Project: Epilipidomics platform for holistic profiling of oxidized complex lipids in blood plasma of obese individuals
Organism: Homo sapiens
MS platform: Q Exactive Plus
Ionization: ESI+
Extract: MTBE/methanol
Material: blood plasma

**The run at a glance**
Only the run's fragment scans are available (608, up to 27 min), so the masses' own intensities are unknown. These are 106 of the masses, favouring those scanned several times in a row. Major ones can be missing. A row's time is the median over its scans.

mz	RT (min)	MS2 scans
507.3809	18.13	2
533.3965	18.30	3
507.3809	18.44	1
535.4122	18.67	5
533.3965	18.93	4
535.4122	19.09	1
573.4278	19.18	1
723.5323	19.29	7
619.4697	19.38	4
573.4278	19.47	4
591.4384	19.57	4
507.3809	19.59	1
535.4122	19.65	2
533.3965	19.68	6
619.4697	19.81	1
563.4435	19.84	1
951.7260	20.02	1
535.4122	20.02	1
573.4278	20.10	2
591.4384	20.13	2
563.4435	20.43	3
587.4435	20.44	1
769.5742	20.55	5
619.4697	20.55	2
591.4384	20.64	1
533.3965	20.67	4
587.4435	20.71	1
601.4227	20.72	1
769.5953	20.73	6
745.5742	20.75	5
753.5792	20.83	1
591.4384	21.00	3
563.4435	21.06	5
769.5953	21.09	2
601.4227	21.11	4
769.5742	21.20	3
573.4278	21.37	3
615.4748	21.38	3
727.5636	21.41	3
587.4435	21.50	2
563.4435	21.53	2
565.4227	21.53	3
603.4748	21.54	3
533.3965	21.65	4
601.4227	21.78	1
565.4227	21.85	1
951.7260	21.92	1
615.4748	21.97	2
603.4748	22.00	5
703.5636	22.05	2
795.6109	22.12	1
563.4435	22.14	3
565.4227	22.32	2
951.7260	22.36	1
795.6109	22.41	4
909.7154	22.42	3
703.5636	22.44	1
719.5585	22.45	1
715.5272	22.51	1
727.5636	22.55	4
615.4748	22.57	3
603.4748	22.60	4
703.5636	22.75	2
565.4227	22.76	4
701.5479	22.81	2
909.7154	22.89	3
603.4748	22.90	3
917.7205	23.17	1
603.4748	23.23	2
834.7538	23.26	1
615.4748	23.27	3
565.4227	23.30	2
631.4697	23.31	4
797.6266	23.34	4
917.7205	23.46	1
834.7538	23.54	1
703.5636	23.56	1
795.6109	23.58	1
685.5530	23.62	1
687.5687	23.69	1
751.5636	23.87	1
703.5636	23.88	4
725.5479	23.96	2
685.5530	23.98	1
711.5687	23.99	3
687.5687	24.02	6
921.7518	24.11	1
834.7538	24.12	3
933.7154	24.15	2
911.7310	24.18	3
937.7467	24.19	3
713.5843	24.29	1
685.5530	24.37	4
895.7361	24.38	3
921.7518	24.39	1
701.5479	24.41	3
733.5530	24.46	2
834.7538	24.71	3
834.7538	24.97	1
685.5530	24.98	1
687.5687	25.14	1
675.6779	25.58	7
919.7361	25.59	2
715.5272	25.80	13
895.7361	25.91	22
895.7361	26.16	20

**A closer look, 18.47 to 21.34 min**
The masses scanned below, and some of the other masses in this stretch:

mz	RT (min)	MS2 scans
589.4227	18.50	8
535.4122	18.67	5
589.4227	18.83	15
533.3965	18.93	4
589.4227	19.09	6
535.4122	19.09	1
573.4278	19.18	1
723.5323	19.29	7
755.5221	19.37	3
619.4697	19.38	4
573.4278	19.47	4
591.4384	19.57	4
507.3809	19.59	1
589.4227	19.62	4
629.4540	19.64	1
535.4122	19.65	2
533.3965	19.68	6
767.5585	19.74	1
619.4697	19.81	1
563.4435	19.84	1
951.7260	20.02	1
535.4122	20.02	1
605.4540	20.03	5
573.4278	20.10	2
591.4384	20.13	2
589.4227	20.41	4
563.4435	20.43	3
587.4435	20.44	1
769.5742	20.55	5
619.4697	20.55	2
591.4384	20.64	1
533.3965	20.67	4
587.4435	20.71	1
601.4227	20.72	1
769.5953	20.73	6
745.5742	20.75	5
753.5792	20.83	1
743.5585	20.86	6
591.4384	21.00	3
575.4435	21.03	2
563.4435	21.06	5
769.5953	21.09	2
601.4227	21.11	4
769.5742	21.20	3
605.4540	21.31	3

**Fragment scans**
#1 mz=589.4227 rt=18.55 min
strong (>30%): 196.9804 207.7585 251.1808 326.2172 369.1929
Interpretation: Tentative composition C32H62O7P+. A better scan would help confirm this.

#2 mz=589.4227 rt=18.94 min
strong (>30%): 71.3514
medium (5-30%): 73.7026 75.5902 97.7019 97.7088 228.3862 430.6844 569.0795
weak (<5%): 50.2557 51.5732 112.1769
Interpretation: Tentative composition C32H62O7P+. A better scan would help confirm this. Some main peaks are unassigned, so the spectrum may be mixed.

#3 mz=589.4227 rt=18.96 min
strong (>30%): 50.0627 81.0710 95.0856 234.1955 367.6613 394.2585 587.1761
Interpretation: Tentative composition C32H62O7P+. A better scan would help confirm this.

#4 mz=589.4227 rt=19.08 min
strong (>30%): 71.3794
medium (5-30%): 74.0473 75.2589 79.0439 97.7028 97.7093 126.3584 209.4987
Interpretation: Tentative composition C32H62O7P+. A better scan would help confirm this. Some main peaks are unassigned, so the spectrum may be mixed.

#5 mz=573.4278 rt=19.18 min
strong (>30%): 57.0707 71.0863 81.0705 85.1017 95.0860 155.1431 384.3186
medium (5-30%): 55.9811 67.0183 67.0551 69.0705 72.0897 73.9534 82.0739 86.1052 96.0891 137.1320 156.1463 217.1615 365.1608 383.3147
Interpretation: Fragments with one fitting formula: 95.0860 C7H11+, 85.1017 C6H13+, 81.0705 C6H9+, 71.0863 C5H11+, 69.0705 C5H9+, 67.0183 C4H3O+.

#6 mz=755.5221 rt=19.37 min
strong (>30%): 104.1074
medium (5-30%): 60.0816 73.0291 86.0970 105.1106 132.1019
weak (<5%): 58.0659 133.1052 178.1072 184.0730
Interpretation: Fragments with one fitting formula: 104.1074 C5H14NO+, 86.0970 C5H12N+, 73.0291 C3H5O2+. Often a marker: 104.1074 (choline); isomers are possible.

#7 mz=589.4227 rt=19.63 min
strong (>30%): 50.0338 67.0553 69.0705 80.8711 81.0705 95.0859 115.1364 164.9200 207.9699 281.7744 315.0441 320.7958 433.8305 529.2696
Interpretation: Tentative composition C32H62O7P+. A better scan would help confirm this.

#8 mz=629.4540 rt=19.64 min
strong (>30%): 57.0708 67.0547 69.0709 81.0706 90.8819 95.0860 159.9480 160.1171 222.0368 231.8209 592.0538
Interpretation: Tentative composition C37H66KO5+.
Peak formulas, by exact mass:
  95.0860 C7H11+
  81.0706 C6H9+
  69.0709 C5H9+
  67.0547 C5H7+
  57.0708 C4H9+

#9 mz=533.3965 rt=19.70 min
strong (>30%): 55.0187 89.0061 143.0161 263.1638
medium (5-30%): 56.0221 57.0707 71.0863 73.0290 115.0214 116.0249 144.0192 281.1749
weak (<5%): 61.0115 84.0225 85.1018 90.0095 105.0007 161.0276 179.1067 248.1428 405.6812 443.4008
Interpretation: Fragments with one fitting formula: 73.0290 C3H5O2+, 71.0863 C5H11+.

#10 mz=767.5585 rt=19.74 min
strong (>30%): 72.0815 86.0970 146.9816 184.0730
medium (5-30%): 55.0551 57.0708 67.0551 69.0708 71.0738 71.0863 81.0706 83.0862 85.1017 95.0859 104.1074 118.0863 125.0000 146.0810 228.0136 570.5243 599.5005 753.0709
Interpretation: Fragments with one fitting formula: 118.0863 C5H12NO2+, 104.1074 C5H14NO+, 95.0859 C7H11+, 86.0970 C5H12N+, 85.1017 C6H13+, 83.0862 C6H11+, 81.0706 C6H9+, 72.0815 C4H10N+. Often a marker: 104.1074 (choline); isomers are possible.

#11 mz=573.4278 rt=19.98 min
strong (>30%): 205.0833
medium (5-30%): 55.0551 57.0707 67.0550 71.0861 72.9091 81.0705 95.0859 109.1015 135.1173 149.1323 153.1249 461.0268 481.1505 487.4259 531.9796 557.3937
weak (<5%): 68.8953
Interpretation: Tentative composition C37H58NaO3+.

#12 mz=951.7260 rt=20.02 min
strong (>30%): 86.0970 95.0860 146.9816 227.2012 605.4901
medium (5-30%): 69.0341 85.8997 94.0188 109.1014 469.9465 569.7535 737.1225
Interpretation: Fragments with one fitting formula: 109.1014 C8H13+, 95.0860 C7H11+, 86.0970 C5H12N+, 69.0341 C4H5O+. Often a marker: 86.0970 (leucine or isoleucine immonium); isomers are possible.

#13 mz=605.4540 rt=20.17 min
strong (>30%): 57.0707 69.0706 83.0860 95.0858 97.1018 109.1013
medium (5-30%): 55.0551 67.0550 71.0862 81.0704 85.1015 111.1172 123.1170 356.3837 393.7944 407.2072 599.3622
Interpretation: Fragments with one fitting formula: 123.1170 C9H15+, 111.1172 C8H15+, 109.1013 C8H13+, 97.1018 C7H13+, 95.0858 C7H11+, 85.1015 C6H13+, 83.0860 C6H11+, 81.0704 C6H9+, 71.0862 C5H11+, 69.0706 C5H9+.

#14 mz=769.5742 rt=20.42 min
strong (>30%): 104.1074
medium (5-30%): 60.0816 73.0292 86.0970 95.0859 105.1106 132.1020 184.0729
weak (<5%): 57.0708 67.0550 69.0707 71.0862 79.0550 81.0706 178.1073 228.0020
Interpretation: Fragments with one fitting formula: 104.1074 C5H14NO+, 95.0859 C7H11+, 86.0970 C5H12N+. Often a marker: 104.1074 (choline); isomers are possible.

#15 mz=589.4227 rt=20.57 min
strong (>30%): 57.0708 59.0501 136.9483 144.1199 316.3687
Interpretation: Tentative composition C32H62O7P+. A better scan would help confirm this.

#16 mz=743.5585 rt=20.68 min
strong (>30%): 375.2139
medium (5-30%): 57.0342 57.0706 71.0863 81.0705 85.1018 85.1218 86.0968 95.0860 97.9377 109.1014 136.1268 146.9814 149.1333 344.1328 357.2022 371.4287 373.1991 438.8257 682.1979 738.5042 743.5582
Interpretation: Fragments with one fitting formula: 149.1333 C11H17+, 109.1014 C8H13+, 95.0860 C7H11+, 86.0968 C5H12N+, 85.1018 C6H13+, 81.0705 C6H9+, 57.0342 C3H5O+. Often a marker: 86.0968 (leucine or isoleucine immonium); isomers are possible.

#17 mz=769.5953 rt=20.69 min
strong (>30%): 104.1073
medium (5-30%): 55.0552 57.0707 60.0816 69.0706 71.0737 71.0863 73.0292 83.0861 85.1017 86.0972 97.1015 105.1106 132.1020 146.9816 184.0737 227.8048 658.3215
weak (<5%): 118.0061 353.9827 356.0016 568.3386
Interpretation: Fragments with one fitting formula: 104.1073 C5H14NO+, 97.1015 C7H13+, 86.0972 C5H12N+, 85.1017 C6H13+, 83.0861 C6H11+, 73.0292 C3H5O2+, 71.0863 C5H11+. Often a marker: 104.1073 (choline); isomers are possible.

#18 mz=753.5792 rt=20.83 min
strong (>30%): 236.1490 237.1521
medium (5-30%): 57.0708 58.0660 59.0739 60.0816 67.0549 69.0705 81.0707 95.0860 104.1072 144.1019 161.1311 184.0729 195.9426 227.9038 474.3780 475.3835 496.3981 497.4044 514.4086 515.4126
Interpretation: Fragments with one fitting formula: 104.1072 C5H14NO+, 95.0860 C7H11+, 69.0705 C5H9+, 67.0549 C5H7+. Often a marker: 104.1072 (choline); isomers are possible.

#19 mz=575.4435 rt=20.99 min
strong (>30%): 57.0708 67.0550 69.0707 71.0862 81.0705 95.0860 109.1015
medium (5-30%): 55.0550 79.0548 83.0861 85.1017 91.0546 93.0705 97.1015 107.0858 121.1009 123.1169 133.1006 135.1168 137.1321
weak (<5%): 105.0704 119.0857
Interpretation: Candidate ion formulas, none certain: C32H64O6P+ 0.57. The first would be C32H63O6P as [M+H]+. Under C32H64O6P+: peaks explained: 137.1321 C10H17+, 135.1168 C10H15+, 123.1169 C9H15+, 121.1009 C9H13+, 119.0857 C9H11+, 109.1015 C8H13+, 107.0858 C8H11+, 105.0704 C8H9+, 97.1015 C7H13+, 95.0860 C7H11+, 93.0705 C7H9+, 91.0546 C7H7+, 85.1017 C6H13+, 83.0861 C6H11+, 81.0705 C6H9+, 79.0548 C6H7+, 71.0862 C5H11+, 69.0707 C5H9+, 67.0550 C5H7+, 57.0708 C4H9+, 55.0550 C4H7+.

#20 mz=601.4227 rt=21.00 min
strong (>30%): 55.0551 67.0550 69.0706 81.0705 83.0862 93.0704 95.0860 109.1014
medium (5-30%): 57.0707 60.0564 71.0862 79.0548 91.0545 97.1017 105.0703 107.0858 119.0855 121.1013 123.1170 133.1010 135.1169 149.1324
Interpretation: Fragments with one fitting formula: 123.1170 C9H15+, 121.1013 C9H13+, 119.0855 C9H11+, 109.1014 C8H13+, 107.0858 C8H11+, 105.0703 C8H9+, 97.1017 C7H13+, 95.0860 C7H11+, 93.0704 C7H9+, 91.0545 C7H7+, 83.0862 C6H11+, 81.0705 C6H9+, 79.0548 C6H7+, 71.0862 C5H11+, 69.0706 C5H9+, 67.0550 C5H7+. Candidate ion formulas, none certain: C33H62O7P+ 0.49.

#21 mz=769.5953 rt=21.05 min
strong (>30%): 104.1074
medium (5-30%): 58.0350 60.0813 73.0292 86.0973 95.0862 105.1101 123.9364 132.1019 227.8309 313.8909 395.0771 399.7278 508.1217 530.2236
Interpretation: Fragments with one fitting formula: 104.1074 C5H14NO+, 95.0862 C7H11+, 60.0813 C3H10N+. Often a marker: 104.1074 (choline); isomers are possible.

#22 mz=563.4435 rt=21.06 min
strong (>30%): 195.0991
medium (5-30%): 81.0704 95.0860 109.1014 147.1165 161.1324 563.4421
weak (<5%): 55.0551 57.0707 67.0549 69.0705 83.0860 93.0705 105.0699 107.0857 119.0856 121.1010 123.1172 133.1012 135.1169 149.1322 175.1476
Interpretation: Tentative composition C36H60NaO3+.
Peak formulas, by exact mass:
  563.4421 precursor
  195.0991 C9H16NaO3+
  161.1324 C12H17+
  147.1165 C11H15+
  135.1169 C10H15+
  109.1014 C8H13+
  95.0860 C7H11+
  81.0704 C6H9+
Structure candidates for C36H60O3 [M+Na]+, most likely first:
  CC(C)CCCC(C)C1CCC2C3CC=C4CC(OC(=O)CCCCCCCC=O)CCC4(C)C3CCC12C 34%
  CC(=O)CCCCCCC(=O)OC1CCC2(C)C(=CCC3C2CCC2(C)C(C(C)CCCC(C)C)CCC32)C1 7%
  not listed 59%

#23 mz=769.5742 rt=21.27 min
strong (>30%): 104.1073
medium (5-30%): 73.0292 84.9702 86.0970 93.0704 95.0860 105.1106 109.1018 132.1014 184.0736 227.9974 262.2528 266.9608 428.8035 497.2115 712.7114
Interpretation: Fragments with one fitting formula: 109.1018 C8H13+, 104.1073 C5H14NO+, 95.0860 C7H11+, 93.0704 C7H9+, 86.0970 C5H12N+. Often a marker: 104.1073 (choline); isomers are possible.

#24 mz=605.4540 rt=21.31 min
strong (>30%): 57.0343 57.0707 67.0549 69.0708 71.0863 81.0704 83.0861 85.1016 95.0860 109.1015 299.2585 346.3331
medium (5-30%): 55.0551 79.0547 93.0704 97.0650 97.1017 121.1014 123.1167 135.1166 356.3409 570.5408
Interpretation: Fragments with one fitting formula: 121.1014 C9H13+, 109.1015 C8H13+, 97.1017 C7H13+, 97.0650 C6H9O+, 95.0860 C7H11+, 93.0704 C7H9+, 85.1016 C6H13+, 83.0861 C6H11+, 81.0704 C6H9+, 79.0547 C6H7+, 71.0863 C5H11+, 67.0549 C5H7+.

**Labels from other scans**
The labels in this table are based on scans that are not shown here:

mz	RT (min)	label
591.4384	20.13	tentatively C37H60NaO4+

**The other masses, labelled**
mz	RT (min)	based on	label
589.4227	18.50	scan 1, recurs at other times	tentatively C32H62O7P+ (perhaps background, or a peak's tail)
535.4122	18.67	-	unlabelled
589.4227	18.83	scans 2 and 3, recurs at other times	tentatively C32H62O7P+ (the spectrum may be mixed) (perhaps background, or a peak's tail)
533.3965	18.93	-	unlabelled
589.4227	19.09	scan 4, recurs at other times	tentatively C32H62O7P+ (the spectrum may be mixed) (perhaps background, or a peak's tail)
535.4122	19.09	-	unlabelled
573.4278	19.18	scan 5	unlabelled
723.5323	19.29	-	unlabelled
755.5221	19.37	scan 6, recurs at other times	unlabelled (perhaps background, or a peak's tail)
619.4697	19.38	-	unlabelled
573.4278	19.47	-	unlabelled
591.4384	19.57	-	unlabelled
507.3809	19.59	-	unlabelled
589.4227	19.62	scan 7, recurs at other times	tentatively C32H62O7P+ (perhaps background, or a peak's tail)
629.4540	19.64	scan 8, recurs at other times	tentatively C37H66KO5+ (perhaps background, or a peak's tail)
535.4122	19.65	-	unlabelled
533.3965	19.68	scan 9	unlabelled
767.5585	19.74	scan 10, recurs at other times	unlabelled (perhaps background, or a peak's tail)
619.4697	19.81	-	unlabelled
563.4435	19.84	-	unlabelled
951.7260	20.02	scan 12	unlabelled
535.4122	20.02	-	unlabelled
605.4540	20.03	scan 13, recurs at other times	unlabelled (perhaps background, or a peak's tail)
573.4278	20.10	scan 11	tentatively C37H58NaO3+
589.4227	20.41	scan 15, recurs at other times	tentatively C32H62O7P+ (perhaps background, or a peak's tail)
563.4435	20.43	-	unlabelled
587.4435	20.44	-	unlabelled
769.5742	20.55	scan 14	unlabelled
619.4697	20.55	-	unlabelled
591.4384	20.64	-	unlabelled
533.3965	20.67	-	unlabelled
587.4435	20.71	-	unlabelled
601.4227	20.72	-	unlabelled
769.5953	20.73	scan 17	unlabelled
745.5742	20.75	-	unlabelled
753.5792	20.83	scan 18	unlabelled
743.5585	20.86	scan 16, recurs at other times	unlabelled (perhaps background, or a peak's tail)
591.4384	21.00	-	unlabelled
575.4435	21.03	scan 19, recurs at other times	unlabelled (perhaps background, or a peak's tail)
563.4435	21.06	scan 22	tentatively C36H60NaO3+
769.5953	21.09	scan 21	unlabelled
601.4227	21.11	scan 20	unlabelled
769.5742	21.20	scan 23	unlabelled
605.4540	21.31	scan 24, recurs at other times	unlabelled (perhaps background, or a peak's tail)